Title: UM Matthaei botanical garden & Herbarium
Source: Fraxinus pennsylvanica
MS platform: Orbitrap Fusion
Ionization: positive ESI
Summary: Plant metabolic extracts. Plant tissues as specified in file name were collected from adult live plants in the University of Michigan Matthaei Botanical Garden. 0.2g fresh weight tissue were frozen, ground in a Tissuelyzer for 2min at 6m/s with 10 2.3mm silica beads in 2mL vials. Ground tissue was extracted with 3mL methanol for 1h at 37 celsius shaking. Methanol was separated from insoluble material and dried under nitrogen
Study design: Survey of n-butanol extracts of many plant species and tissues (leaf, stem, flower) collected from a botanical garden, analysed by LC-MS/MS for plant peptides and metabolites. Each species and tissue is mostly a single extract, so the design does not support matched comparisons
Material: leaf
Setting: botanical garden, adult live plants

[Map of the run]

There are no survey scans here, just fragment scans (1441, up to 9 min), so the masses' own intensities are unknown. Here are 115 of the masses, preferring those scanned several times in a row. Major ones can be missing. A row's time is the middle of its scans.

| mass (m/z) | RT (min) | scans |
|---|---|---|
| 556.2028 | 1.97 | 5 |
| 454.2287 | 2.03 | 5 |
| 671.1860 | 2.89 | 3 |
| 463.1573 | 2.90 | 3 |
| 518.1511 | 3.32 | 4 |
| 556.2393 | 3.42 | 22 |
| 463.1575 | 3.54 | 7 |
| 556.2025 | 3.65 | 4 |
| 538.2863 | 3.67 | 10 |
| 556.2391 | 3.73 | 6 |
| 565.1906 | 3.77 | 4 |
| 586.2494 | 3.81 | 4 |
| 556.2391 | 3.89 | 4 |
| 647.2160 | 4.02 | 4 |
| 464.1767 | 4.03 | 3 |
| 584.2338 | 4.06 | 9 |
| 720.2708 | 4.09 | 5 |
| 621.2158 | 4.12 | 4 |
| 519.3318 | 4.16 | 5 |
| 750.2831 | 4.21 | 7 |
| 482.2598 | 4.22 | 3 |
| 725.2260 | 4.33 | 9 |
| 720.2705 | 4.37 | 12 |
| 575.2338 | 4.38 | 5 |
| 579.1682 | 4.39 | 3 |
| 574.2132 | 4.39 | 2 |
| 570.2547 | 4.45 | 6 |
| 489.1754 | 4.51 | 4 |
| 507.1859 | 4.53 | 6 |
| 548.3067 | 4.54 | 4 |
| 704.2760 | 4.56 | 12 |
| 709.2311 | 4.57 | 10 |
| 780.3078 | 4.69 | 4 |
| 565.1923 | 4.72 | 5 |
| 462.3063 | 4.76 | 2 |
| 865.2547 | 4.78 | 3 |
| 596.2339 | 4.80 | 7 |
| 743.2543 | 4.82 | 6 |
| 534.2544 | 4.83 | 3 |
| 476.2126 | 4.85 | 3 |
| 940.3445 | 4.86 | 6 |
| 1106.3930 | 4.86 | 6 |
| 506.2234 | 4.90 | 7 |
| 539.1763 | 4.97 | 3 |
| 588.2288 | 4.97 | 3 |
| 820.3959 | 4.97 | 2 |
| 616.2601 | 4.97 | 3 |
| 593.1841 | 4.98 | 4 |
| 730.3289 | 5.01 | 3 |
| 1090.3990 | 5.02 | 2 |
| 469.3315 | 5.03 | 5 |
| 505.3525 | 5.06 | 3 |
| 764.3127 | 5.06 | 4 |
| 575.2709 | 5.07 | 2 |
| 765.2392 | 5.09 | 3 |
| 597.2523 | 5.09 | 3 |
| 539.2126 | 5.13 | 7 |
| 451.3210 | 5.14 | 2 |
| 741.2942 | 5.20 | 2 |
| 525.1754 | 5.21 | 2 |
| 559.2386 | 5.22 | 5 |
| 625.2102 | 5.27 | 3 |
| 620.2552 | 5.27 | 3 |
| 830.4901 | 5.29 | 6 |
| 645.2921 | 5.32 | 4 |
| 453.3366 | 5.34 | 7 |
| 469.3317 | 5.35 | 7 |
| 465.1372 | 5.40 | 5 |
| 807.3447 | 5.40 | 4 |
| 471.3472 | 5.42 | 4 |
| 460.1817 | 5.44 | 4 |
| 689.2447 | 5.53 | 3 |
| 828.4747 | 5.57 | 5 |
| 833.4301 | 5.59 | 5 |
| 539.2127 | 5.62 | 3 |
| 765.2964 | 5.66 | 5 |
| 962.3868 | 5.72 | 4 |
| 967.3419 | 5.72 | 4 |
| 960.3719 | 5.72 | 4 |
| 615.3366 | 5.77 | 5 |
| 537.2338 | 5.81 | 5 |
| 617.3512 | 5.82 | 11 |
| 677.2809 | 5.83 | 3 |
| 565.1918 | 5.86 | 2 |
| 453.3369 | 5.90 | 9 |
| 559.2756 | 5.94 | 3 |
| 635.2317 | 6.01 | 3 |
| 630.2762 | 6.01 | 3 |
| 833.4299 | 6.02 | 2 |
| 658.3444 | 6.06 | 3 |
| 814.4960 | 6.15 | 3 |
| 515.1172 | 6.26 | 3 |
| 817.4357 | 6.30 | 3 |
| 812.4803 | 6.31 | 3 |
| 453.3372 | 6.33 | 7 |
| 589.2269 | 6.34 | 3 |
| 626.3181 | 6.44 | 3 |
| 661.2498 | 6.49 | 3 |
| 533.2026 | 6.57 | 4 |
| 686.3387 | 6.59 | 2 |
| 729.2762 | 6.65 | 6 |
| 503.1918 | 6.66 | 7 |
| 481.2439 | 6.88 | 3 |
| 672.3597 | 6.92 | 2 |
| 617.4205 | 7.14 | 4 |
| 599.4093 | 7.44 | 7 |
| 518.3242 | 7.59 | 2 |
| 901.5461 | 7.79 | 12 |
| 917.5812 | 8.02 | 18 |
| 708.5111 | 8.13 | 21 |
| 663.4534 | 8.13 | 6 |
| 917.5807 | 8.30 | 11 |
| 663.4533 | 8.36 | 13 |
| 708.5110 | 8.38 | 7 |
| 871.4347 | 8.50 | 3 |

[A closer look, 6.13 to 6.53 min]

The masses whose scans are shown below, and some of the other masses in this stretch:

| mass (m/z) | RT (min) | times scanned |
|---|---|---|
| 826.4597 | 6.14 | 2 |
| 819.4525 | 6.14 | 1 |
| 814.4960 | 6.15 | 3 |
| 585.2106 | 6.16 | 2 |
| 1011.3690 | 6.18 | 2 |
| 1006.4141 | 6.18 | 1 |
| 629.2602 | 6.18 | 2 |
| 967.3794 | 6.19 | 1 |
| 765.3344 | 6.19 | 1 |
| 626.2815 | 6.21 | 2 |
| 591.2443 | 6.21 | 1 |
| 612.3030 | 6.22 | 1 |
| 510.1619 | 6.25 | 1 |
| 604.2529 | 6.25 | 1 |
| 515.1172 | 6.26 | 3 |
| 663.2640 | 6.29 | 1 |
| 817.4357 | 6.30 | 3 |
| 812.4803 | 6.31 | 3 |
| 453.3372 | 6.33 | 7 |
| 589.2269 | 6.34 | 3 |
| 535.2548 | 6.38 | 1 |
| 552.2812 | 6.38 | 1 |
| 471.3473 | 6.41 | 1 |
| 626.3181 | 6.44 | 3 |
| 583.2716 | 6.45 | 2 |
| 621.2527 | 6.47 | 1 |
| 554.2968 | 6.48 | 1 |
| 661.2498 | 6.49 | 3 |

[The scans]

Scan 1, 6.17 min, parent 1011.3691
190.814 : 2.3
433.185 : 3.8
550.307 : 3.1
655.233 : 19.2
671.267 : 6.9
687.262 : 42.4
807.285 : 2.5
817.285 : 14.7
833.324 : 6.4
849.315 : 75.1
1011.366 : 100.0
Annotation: Mass differences fit C6H10O5 to 849.315, C12H20O10 to 687.262.

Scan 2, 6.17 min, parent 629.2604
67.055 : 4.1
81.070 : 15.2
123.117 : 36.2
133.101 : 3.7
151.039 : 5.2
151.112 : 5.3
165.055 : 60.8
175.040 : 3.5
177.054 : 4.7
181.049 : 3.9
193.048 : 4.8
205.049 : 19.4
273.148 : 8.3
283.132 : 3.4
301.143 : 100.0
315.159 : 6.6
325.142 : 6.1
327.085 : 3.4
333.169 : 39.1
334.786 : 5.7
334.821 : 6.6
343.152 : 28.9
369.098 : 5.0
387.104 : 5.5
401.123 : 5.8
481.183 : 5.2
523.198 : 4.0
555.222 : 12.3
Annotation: Tentative formulas, best first: C33H41O12+, score 0.67. Top candidate: [M+H]+ of C33H40O12. Under C33H41O12+: assigned product ions: 555.222 C30H35O10+, 481.183 C27H29O8+, 401.123 C21H21O8+, 369.098 C20H17O7+, 343.152 C20H23O5+, 333.169 C19H25O5+, 325.142 C20H21O4+, 315.159 C19H23O4+, 301.143 C18H21O4+, 273.148 C17H21O3+, 205.049 C11H9O4+, 177.054 C10H9O3+, 165.055 C9H9O3+, 151.112 C10H15O+, 151.039 C8H7O3+, 123.117 C9H15+, 81.070 C6H9+, 67.055 C5H7+.

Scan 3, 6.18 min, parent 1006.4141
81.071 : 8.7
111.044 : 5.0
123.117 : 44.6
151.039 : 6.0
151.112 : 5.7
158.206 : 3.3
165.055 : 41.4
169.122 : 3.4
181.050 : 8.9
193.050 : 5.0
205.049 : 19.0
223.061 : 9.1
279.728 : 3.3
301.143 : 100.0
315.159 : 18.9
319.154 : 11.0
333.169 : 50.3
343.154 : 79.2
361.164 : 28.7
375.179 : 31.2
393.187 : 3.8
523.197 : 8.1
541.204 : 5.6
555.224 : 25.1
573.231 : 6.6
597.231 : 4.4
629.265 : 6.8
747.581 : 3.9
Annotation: Low-mass fragments fit 151.112 C10H15O+, 123.117 C9H15+, 81.071 C6H9+.

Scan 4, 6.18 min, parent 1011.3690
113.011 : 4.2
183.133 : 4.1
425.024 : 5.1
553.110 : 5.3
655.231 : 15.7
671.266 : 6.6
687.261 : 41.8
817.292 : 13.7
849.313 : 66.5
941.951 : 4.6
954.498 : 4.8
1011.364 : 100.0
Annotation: Mass differences fit C6H10O5 to 849.313, C12H20O10 to 687.261.

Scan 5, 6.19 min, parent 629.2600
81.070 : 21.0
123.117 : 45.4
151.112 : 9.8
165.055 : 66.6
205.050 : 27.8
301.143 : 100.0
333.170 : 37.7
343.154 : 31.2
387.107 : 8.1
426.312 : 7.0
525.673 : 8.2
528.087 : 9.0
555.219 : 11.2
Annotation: Ion formula probably C31H42NaO12+. This ion alone may not settle the call.
Peaks: 81.070 C6H9+ | 123.117 C9H15+ | 151.112 C10H15O+ | 165.055 C9H9O3+ | 205.050 C11H9O4+ | 301.143 C18H21O4+ | 333.170 C19H25O5+ | 343.154 C20H23O5+ | 387.107 C20H19O8+ | 555.219 C28H36NaO10+

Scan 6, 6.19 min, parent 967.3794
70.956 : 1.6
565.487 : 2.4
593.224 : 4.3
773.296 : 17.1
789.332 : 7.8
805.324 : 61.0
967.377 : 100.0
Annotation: C44H64NaO22+; most likely C44H64O22 as [M+Na]+. No structure assigned. A better scan would help confirm this.
Peaks: 773.296 C37H50NaO16+ | 805.324 C38H54NaO17+ | 967.377 C44H64NaO22+ precursor

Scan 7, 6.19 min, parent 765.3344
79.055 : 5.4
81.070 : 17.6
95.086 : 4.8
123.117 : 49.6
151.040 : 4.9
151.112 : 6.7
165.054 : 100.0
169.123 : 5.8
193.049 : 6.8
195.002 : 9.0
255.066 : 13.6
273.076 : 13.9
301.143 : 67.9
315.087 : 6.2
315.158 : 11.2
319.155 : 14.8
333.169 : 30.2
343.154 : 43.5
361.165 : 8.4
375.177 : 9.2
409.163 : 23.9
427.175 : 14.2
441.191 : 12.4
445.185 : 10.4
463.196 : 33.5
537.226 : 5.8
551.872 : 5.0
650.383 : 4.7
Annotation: Ion formula probably C38H53O16+.
Peaks: 79.055 C6H7+ | 81.070 C6H9+ | 95.086 C7H11+ | 123.117 C9H15+ | 151.112 C10H15O+ | 165.054 C9H9O3+ | 193.049 C10H9O4+ | 255.066 C15H11O4+ | 273.076 C15H13O5+ | 301.143 C18H21O4+ | 315.087 C17H15O6+ | 315.158 C19H23O4+ | 319.155 C18H23O5+ | 333.169 C19H25O5+ | 343.154 C20H23O5+ | 361.165 C20H25O6+ | 409.163 C24H25O6+ | 427.175 C24H27O7+ | 441.191 C25H29O7+ | 445.185 C24H29O8+ | 463.196 C24H31O9+
Candidates for C38H52O16 [M+H]+, with the chance of each: CCC(C)c1c(O)cc2cc3c(c(O)c2c1O)C(=O)C(OC1CC(OC2CC(O)C(OC(C)=O)C(C)O2)C(O)C(C)O1)C(C(OC)C(=O)C(O)C(C)O)C3: 0.13 | not listed: 0.87

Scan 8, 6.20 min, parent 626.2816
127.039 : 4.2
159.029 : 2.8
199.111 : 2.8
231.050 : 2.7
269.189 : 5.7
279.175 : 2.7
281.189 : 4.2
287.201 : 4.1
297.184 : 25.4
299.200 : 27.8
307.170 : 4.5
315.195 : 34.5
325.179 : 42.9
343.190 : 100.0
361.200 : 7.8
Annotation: C30H44NO13+; most likely C30H40O13 as [M+NH4]+. No structure assigned.
Peaks: 127.039 C6H7O3+ | 269.189 C19H25O+ | 281.189 C20H25O+ | 287.201 C19H27O2+ | 297.184 C20H25O2+ | 299.200 C20H27O2+ | 307.170 C21H23O2+ | 315.195 C20H27O3+ | 325.179 C21H25O3+ | 343.190 C21H27O4+ | 361.200 C21H29O5+

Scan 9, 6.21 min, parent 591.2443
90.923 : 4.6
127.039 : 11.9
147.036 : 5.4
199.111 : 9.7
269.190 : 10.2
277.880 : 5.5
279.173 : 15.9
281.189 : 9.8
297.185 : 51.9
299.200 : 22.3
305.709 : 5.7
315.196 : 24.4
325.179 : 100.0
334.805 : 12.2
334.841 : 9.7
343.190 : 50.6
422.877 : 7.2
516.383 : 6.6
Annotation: Appears at about the same time as scan 8, and the two masses fit one molecule, C30H40O13, as [M+NH4]+ there and [M+H-H2O]+ here. The ion is then C30H39O12+.
Peaks: 127.039 C6H7O3+ | 199.111 C14H15O+ | 269.190 C19H25O+ | 279.173 C20H23O+ | 281.189 C20H25O+ | 297.185 C20H25O2+ | 299.200 C20H27O2+ | 315.196 C20H27O3+ | 325.179 C21H25O3+ | 343.190 C21H27O4+

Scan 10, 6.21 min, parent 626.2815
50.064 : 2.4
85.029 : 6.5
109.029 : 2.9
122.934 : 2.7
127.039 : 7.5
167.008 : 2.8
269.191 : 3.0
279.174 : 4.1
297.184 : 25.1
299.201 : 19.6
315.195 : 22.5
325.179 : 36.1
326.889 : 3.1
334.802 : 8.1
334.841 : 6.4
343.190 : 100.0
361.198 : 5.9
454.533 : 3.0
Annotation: C30H44NO13+; most likely C30H40O13 as [M+NH4]+. No structure assigned.
Peaks: 85.029 C4H5O2+ | 127.039 C6H7O3+ | 279.174 C20H23O+ | 297.184 C20H25O2+ | 299.201 C20H27O2+ | 315.195 C20H27O3+ | 325.179 C21H25O3+ | 343.190 C21H27O4+

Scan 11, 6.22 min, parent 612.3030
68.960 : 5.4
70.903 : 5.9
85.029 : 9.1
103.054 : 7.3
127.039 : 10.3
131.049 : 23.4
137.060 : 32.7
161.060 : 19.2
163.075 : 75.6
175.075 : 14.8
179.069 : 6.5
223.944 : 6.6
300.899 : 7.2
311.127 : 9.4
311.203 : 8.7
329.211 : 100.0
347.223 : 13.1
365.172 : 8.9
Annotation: C30H46NO12+; most likely C30H42O12 as [M+NH4]+. No structure assigned. A better scan would help confirm this.
Peaks: 85.029 C4H5O2+ | 103.054 C8H7+ | 127.039 C6H7O3+ | 131.049 C9H7O+ | 137.060 C8H9O2+ | 161.060 C10H9O2+ | 163.075 C10H11O2+ | 175.075 C11H11O2+ | 179.069 C10H11O3+ | 311.127 C19H19O4+ | 329.211 C21H29O3+ | 347.223 C21H31O4+

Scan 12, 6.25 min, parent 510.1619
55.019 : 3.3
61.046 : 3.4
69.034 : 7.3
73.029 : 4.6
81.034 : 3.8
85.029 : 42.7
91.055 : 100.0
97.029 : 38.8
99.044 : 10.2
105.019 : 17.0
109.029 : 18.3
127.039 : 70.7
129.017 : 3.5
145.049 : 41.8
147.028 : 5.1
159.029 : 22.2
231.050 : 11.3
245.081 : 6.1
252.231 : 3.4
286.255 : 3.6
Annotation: C23H28NO12+; most likely C23H24O12 as [M+NH4]+. No structure assigned.
Peaks: 69.034 C4H5O+ | 73.029 C3H5O2+ | 85.029 C4H5O2+ | 91.055 C7H7+ | 97.029 C5H5O2+ | 99.044 C5H7O2+ | 105.019 C3H5O4+ | 109.029 C6H5O2+ | 127.039 C6H7O3+ | 145.049 C6H9O4+ | 147.028 C5H7O5+ | 159.029 C6H7O5+ | 231.050 C9H11O7+ | 245.081 C14H13O4+

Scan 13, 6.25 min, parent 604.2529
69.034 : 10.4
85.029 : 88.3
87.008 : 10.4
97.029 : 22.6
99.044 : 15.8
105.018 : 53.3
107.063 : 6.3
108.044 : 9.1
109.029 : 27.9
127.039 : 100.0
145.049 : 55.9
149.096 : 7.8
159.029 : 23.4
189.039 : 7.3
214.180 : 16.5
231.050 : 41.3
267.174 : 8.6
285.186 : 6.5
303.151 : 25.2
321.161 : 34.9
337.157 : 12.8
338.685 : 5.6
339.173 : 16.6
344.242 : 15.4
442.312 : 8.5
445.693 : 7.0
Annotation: Low-mass fragments fit 149.096 C10H13O+, 127.039 C6H7O3+, 109.029 C6H5O2+, 108.044 C6H6NO+, 105.018 C3H5O4+, 99.044 C5H7O2+, 97.029 C5H5O2+, 87.008 C3H3O3+, 85.029 C4H5O2+. Tentative formulas, best first: C27H43NO12P+, score 0.19.

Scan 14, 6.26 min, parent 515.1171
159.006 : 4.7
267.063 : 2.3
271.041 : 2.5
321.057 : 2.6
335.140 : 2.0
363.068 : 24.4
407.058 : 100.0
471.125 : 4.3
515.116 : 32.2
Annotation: Comes out with scan 12, and the two masses fit one molecule, C23H24O12, as [M+NH4]+ there and [M+Na]+ here. The ion is then C23H24NaO12+.
Peaks: 159.006 C7H4NaO3+ | 363.068 C15H16NaO9+ | 407.058 C16H16NaO11+ | 471.125 C22H24NaO10+ | 515.116 C23H24NaO12+ precursor

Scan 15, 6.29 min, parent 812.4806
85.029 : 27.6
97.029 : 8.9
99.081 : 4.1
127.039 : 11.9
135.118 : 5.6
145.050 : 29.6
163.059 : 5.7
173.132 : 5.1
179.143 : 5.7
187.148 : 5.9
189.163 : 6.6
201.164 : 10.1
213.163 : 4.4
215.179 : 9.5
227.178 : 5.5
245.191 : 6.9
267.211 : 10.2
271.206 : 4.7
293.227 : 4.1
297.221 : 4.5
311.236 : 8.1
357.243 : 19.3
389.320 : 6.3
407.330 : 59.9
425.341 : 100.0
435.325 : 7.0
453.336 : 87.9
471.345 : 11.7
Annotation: C42H70NO14+; most likely C42H66O14 as [M+NH4]+. No structure assigned.
Peaks: 85.029 C4H5O2+ | 97.029 C5H5O2+ | 99.081 C6H11O+ | 127.039 C6H7O3+ | 145.050 C6H9O4+ | 163.059 C6H11O5+ | 173.132 C13H17+ | 179.143 C12H19O+ | 187.148 C14H19+ | 189.163 C14H21+ | 201.164 C15H21+ | 213.163 C16H21+ | 215.179 C16H23+ | 245.191 C17H25O+ | 267.211 C20H27+ | 271.206 C19H27O+ | 293.227 C22H29+ | 297.221 C21H29O+ | 311.236 C22H31O+ | 357.243 C23H33O3+ | 389.320 C29H41+ | 407.330 C29H43O+ | 425.341 C29H45O2+ | 435.325 C30H43O2+ | 453.336 C30H45O3+ | 471.345 C30H47O4+

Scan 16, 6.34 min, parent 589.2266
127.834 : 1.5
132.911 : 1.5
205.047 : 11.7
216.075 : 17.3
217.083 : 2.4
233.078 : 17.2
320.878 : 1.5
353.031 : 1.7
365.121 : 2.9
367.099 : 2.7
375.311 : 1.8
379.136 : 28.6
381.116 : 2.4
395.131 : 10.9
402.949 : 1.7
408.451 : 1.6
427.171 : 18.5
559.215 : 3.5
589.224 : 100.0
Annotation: C28H38NaO12+; most likely C28H38O12 as [M+Na]+. No structure assigned.
Peaks: 205.047 C9H10NaO4+ | 216.075 C11H13NaO3+• | 217.083 C11H14NaO3+ | 233.078 C11H14NaO4+ | 365.121 C16H22NaO8+ | 367.099 C15H20NaO9+ | 379.136 C17H24NaO8+ | 381.116 C16H22NaO9+ | 395.131 C17H24NaO9+ | 427.171 C22H28NaO7+ | 559.215 C27H36NaO11+ | 589.224 C28H38NaO12+ precursor

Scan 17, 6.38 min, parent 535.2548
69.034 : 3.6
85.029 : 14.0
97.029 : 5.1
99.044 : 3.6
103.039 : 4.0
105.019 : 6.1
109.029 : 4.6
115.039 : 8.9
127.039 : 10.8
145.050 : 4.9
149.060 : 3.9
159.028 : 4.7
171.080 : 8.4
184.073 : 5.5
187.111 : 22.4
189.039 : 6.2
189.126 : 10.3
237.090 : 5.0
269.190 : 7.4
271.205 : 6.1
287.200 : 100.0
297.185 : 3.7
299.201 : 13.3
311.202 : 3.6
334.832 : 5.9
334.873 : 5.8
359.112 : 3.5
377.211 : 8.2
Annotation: Ion formula probably C28H39O10+.
Peaks: 85.029 C4H5O2+ | 97.029 C5H5O2+ | 105.019 C3H5O4+ | 109.029 C6H5O2+ | 115.039 C5H7O3+ | 127.039 C6H7O3+ | 145.050 C6H9O4+ | 159.028 C6H7O5+ | 171.080 C12H11O+ | 187.111 C13H15O+ | 189.039 C7H9O6+ | 189.126 C13H17O+ | 237.090 C16H13O2+ | 269.190 C19H25O+ | 271.205 C19H27O+ | 287.200 C19H27O2+ | 299.201 C20H27O2+ | 377.211 C25H29O3+

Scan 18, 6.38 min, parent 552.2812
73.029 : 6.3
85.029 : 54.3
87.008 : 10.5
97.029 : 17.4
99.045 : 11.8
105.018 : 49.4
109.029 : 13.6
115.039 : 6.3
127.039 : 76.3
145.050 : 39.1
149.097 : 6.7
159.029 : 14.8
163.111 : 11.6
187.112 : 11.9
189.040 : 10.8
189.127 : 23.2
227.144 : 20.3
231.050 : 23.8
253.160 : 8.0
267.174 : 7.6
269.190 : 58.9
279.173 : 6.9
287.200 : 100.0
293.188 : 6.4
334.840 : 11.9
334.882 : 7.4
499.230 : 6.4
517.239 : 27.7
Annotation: Ion formula probably C28H42NO10+.
Peaks: 73.029 C3H5O2+ | 85.029 C4H5O2+ | 87.008 C3H3O3+ | 97.029 C5H5O2+ | 99.045 C5H7O2+ | 105.018 C3H5O4+ | 109.029 C6H5O2+ | 115.039 C5H7O3+ | 127.039 C6H7O3+ | 145.050 C6H9O4+ | 149.097 C10H13O+ | 159.029 C6H7O5+ | 163.111 C11H15O+ | 187.112 C13H15O+ | 189.040 C7H9O6+ | 189.127 C13H17O+ | 227.144 C16H19O+ | 231.050 C9H11O7+ | 267.174 C19H23O+ | 269.190 C19H25O+ | 279.173 C20H23O+ | 287.200 C19H27O2+ | 499.230 C28H35O8+

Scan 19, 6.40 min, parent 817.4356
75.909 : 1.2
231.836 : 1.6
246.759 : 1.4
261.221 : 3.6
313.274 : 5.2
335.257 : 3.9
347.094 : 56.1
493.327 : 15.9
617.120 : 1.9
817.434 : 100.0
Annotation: Comes out with scan 15, and together they fit one molecule, C42H66O14, as [M+NH4]+ there and [M+Na]+ here. That would make the ion C42H66NaO14+.
Peaks: 261.221 C18H29O+ | 313.274 C19H37O3+ | 335.257 C21H35O3+ | 347.094 C12H20NaO10+ | 493.327 C30H46NaO4+ | 817.434 C42H66NaO14+ precursor

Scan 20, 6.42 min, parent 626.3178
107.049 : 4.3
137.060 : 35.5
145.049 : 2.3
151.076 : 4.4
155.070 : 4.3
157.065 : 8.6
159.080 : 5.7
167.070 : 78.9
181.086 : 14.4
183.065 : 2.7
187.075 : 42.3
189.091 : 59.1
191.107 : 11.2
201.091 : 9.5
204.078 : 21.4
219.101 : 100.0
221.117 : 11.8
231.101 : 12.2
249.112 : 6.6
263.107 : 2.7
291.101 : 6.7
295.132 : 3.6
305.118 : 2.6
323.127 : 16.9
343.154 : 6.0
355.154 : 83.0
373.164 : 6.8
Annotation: C31H48NO12+; most likely C31H44O12 as [M+NH4]+. No structure assigned. Class: Lignan glycosides.
Peaks: 107.049 C7H7O+ | 137.060 C8H9O2+ | 151.076 C9H11O2+ | 155.070 C8H11O3+ | 157.065 C11H9O+ | 159.080 C11H11O+ | 167.070 C9H11O3+ | 181.086 C10H13O3+ | 187.075 C12H11O2+ | 189.091 C12H13O2+ | 191.107 C12H15O2+ | 201.091 C13H13O2+ | 204.078 C12H12O3+• | 219.101 C13H15O3+ | 221.117 C13H17O3+ | 231.101 C14H15O3+ | 249.112 C14H17O4+ | 291.101 C19H15O3+ | 323.127 C20H19O4+ | 343.154 C20H23O5+ | 373.164 C21H25O6+

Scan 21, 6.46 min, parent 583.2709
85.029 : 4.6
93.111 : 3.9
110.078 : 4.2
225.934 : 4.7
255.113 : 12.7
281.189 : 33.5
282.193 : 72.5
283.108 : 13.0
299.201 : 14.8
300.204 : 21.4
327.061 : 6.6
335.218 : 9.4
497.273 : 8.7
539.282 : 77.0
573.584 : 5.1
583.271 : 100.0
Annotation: Ion formula probably C27H44NaO12+. A better scan would help confirm this.
Peaks: 85.029 C4H5O2+ | 281.189 C20H25O+ | 299.201 C20H27O2+ | 300.204 C18H29NaO2+• | 335.218 C18H32NaO4+ | 539.282 C26H44NaO10+ | 583.271 C27H44NaO12+ precursor

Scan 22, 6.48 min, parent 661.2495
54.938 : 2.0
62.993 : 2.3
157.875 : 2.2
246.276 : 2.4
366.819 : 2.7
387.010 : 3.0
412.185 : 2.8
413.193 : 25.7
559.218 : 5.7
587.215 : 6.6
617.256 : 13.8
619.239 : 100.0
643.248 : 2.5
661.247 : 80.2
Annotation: C33H41O14+; most likely C33H40O14 as [M+H]+. No structure assigned. Class: Flavonoids. A better scan would help confirm this.
Peaks: 559.218 C29H35O11+ | 617.256 C32H41O12+ | 619.239 C31H39O13+ | 661.247 C33H41O14+ precursor

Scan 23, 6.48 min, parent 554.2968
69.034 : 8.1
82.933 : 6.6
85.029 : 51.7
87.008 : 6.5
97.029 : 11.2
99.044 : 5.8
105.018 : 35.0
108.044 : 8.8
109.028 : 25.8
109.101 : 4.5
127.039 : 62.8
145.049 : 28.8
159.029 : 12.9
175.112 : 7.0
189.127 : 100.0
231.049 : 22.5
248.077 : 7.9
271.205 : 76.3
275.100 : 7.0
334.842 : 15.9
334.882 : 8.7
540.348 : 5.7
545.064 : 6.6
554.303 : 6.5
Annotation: Ion formula probably C28H44NO10+.
Peaks: 69.034 C4H5O+ | 85.029 C4H5O2+ | 87.008 C3H3O3+ | 97.029 C5H5O2+ | 99.044 C5H7O2+ | 105.018 C3H5O4+ | 108.044 C6H6NO+ | 109.028 C6H5O2+ | 109.101 C8H13+ | 127.039 C6H7O3+ | 145.049 C6H9O4+ | 159.029 C6H7O5+ | 175.112 C12H15O+ | 189.127 C13H17O+ | 231.049 C9H11O7+ | 248.077 C9H14NO7+ | 271.205 C19H27O+

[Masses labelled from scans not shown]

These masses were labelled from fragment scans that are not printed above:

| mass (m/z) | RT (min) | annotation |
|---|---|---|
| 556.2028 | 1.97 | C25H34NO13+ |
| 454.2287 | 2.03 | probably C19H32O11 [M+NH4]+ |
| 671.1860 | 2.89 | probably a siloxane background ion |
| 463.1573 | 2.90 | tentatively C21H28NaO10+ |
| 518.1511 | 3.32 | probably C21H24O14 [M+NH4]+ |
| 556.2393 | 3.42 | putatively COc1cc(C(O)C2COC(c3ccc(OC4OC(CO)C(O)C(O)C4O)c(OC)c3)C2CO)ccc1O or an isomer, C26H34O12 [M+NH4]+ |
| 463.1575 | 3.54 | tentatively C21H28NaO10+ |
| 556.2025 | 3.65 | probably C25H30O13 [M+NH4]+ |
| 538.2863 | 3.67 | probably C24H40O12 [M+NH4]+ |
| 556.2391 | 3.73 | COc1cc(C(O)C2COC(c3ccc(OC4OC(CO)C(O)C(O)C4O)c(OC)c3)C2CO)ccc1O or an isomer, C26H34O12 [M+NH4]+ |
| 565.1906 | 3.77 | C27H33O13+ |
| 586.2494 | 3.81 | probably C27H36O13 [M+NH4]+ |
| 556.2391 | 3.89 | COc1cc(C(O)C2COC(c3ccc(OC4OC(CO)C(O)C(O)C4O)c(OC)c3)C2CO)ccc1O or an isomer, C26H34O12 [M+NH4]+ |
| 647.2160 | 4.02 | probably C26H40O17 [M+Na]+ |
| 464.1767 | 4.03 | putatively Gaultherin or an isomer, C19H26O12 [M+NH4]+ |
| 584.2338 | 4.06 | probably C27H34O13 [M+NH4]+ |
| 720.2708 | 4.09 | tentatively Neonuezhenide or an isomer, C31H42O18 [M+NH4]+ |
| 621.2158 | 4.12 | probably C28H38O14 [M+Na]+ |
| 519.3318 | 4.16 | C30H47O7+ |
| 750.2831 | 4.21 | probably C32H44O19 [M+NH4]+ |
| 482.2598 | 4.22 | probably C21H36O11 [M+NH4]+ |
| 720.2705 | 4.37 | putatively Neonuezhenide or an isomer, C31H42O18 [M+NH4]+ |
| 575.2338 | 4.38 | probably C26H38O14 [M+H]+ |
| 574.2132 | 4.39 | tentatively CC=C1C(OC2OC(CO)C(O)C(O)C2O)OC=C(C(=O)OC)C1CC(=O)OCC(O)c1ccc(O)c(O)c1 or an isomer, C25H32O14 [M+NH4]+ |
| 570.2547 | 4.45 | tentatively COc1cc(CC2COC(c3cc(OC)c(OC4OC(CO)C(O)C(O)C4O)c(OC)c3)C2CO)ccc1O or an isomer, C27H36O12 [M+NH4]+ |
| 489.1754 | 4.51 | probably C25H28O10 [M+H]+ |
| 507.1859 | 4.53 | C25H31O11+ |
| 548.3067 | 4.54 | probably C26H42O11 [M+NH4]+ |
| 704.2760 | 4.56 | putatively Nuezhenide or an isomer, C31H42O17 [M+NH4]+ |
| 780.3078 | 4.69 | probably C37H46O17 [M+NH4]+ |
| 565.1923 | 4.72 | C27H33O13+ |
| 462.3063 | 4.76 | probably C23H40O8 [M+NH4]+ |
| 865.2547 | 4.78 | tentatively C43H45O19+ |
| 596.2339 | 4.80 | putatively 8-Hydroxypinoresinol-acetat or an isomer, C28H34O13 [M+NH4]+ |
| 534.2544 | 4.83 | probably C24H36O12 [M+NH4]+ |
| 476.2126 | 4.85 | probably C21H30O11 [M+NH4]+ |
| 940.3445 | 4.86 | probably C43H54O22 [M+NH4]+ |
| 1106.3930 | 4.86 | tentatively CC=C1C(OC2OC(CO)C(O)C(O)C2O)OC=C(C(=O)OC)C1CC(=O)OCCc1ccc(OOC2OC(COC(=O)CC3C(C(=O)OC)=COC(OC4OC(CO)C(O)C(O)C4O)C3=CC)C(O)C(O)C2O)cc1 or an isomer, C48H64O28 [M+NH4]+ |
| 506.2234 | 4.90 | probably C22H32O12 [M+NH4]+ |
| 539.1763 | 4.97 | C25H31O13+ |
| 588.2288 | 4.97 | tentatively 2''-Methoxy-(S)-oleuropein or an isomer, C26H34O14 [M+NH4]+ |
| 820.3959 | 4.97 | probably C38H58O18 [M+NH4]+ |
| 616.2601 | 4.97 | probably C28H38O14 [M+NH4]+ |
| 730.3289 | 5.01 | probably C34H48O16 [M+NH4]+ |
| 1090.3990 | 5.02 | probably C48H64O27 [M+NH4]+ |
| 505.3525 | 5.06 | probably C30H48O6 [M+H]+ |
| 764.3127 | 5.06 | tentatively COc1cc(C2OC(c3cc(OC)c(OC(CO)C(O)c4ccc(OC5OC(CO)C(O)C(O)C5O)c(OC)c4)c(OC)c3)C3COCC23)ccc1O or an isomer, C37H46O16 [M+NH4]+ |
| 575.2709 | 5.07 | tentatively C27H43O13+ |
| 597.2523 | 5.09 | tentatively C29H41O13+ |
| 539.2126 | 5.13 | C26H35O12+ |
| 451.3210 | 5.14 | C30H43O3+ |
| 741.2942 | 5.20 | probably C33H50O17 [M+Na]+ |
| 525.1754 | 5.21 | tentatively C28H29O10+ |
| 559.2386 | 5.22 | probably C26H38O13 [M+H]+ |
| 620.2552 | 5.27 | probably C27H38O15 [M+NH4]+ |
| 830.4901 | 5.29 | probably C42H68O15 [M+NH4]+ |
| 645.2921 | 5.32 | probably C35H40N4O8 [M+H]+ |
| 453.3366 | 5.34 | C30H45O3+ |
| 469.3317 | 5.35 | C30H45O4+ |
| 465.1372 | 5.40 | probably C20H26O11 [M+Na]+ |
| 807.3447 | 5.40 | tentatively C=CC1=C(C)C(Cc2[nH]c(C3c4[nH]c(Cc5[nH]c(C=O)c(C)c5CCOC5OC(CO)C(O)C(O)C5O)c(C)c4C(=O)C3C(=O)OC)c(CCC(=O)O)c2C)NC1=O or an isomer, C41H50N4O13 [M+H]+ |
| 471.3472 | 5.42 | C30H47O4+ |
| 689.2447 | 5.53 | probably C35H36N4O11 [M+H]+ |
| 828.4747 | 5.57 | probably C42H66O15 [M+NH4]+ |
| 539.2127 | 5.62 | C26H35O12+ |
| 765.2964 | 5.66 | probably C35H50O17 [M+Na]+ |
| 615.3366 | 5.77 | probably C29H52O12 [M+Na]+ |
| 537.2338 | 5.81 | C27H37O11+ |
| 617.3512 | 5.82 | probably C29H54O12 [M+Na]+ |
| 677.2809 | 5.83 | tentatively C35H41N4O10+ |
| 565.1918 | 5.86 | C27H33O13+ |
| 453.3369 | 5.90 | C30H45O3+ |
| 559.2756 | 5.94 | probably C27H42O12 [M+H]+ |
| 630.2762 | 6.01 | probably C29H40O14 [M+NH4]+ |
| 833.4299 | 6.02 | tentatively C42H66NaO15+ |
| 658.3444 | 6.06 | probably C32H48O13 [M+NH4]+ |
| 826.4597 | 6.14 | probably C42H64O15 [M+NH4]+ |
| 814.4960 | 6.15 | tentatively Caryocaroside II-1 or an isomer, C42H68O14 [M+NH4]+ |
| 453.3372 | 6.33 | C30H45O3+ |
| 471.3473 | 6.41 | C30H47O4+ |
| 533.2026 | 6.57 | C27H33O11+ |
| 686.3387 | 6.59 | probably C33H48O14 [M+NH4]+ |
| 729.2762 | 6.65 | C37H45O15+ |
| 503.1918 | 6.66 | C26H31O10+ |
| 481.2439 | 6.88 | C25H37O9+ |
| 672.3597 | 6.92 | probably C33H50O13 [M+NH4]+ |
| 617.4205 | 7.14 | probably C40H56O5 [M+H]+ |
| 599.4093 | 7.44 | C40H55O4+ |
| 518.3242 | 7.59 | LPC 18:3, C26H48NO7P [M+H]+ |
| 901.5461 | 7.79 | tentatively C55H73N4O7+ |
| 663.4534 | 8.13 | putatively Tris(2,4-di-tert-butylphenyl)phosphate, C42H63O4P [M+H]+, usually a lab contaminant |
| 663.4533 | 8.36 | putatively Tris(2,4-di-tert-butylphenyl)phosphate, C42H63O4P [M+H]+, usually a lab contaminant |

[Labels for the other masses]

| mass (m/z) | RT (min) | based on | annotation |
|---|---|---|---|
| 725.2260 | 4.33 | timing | probably [M+Na]+ of the molecule that gives 720.2705 (putatively Neonuezhenide or an isomer) |
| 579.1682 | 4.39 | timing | probably [M+Na]+ of the molecule that gives 574.2132 (C25H32O14) |
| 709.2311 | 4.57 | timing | probably [M+Na]+ of the molecule that gives 704.2760 (putatively Nuezhenide or an isomer) |
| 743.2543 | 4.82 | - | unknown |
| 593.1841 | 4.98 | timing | probably [M+Na]+ of the molecule that gives 588.2288 (tentatively 2''-Methoxy-(S)-oleuropein or an isomer) |
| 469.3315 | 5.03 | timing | probably [M+H-2H2O]+ of the molecule that gives 505.3525 (C30H48O6) |
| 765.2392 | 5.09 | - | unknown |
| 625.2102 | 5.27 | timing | probably [M+Na]+ of the molecule that gives 620.2552 (C27H38O15) |
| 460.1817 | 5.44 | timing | probably [M+NH4]+ of the molecule that gives 465.1372 (C20H26O11) |
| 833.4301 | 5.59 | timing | probably [M+Na]+ of the molecule that gives 828.4747 (C42H66O15) |
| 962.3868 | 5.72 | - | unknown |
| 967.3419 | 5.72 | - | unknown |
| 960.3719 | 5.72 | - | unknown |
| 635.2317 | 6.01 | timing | probably [M+Na]+ of the molecule that gives 630.2762 (C29H40O14) |
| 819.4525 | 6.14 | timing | probably [M+Na]+ of the molecule that gives 814.4960 (tentatively Caryocaroside II-1 or an isomer) |
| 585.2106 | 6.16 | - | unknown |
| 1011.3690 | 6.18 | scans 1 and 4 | unknown |
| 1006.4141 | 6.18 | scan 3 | unknown |
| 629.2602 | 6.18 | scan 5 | tentatively C31H42NaO12+ |
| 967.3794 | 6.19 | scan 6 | probably C44H64O22 [M+Na]+ |
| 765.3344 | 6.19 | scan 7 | tentatively C38H53O16+ |
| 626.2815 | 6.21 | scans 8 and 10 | probably C30H40O13 [M+NH4]+ |
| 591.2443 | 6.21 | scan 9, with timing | probably [M+H-H2O]+ of the molecule that gives 626.2815 (C30H40O13) |
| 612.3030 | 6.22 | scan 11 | probably C30H42O12 [M+NH4]+ |
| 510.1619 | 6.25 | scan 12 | probably C23H24O12 [M+NH4]+ |
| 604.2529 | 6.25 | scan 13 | unknown |
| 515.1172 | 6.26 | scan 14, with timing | probably [M+Na]+ of the molecule that gives 510.1619 (C23H24O12) |
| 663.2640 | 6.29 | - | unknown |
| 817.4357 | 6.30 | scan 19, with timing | probably [M+Na]+ of the molecule that gives 812.4803 (C42H66O14) |
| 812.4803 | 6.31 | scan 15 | probably C42H66O14 [M+NH4]+ |
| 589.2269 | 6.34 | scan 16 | probably C28H38O12 [M+Na]+ |
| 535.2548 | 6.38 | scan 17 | tentatively C28H39O10+ |
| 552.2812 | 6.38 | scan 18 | tentatively C28H42NO10+ |
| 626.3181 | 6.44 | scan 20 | probably C31H44O12 [M+NH4]+ |
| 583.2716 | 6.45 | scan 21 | tentatively C27H44NaO12+ |
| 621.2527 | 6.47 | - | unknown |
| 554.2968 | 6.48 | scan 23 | tentatively C28H44NO10+ |
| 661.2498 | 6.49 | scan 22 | probably C33H40O14 [M+H]+ |
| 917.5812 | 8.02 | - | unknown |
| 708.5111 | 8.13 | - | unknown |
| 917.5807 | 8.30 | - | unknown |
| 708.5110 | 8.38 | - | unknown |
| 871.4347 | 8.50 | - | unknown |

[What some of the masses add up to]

- At 4.37 min, 2 masses probably come from one molecule, putatively Neonuezhenide or an isomer (C31H42O18): 720.2705 [M+NH4]+ and 725.2260 [M+Na]+.
- At 4.39 min, 2 masses probably come from one molecule, tentatively CC=C1C(OC2OC(CO)C(O)C(O)C2O)OC=C(C(=O)OC)C1CC(=O)OCC(O)c1ccc(O)c(O)c1 or an isomer (C25H32O14): 574.2132 [M+NH4]+ and 579.1682 [M+Na]+.
- At 4.56 min, 2 masses probably come from one molecule, putatively Nuezhenide or an isomer (C31H42O17): 704.2760 [M+NH4]+ and 709.2311 [M+Na]+.
- At 4.97 min, 2 masses probably come from one molecule, tentatively 2''-Methoxy-(S)-oleuropein or an isomer (C26H34O14): 588.2288 [M+NH4]+ and 593.1841 [M+Na]+.
- At 5.06 min, 2 masses probably come from one molecule, C30H48O6: 505.3525 [M+H]+ and 469.3315 [M+H-2H2O]+.
- At 5.27 min, 2 masses probably come from one molecule, C27H38O15: 620.2552 [M+NH4]+ and 625.2102 [M+Na]+.
- At 5.40 min, 2 masses probably come from one molecule, C20H26O11: 465.1372 [M+Na]+ and 460.1817 [M+NH4]+.
- At 5.57 min, 2 masses probably come from one molecule, C42H66O15: 828.4747 [M+NH4]+ and 833.4301 [M+Na]+.
- At 6.01 min, 2 masses probably come from one molecule, C29H40O14: 630.2762 [M+NH4]+ and 635.2317 [M+Na]+.
- At 6.15 min, 2 masses probably come from one molecule, tentatively Caryocaroside II-1 or an isomer (C42H68O14): 814.4960 [M+NH4]+ and 819.4525 [M+Na]+.
- At 6.21 min, 2 masses probably come from one molecule, C30H40O13: 626.2815 [M+NH4]+ and 591.2443 [M+H-H2O]+.
- At 6.25 min, 2 masses probably come from one molecule, C23H24O12: 510.1619 [M+NH4]+ and 515.1172 [M+Na]+.
- At 6.31 min, 2 masses probably come from one molecule, C42H66O14: 812.4803 [M+NH4]+ and 817.4357 [M+Na]+.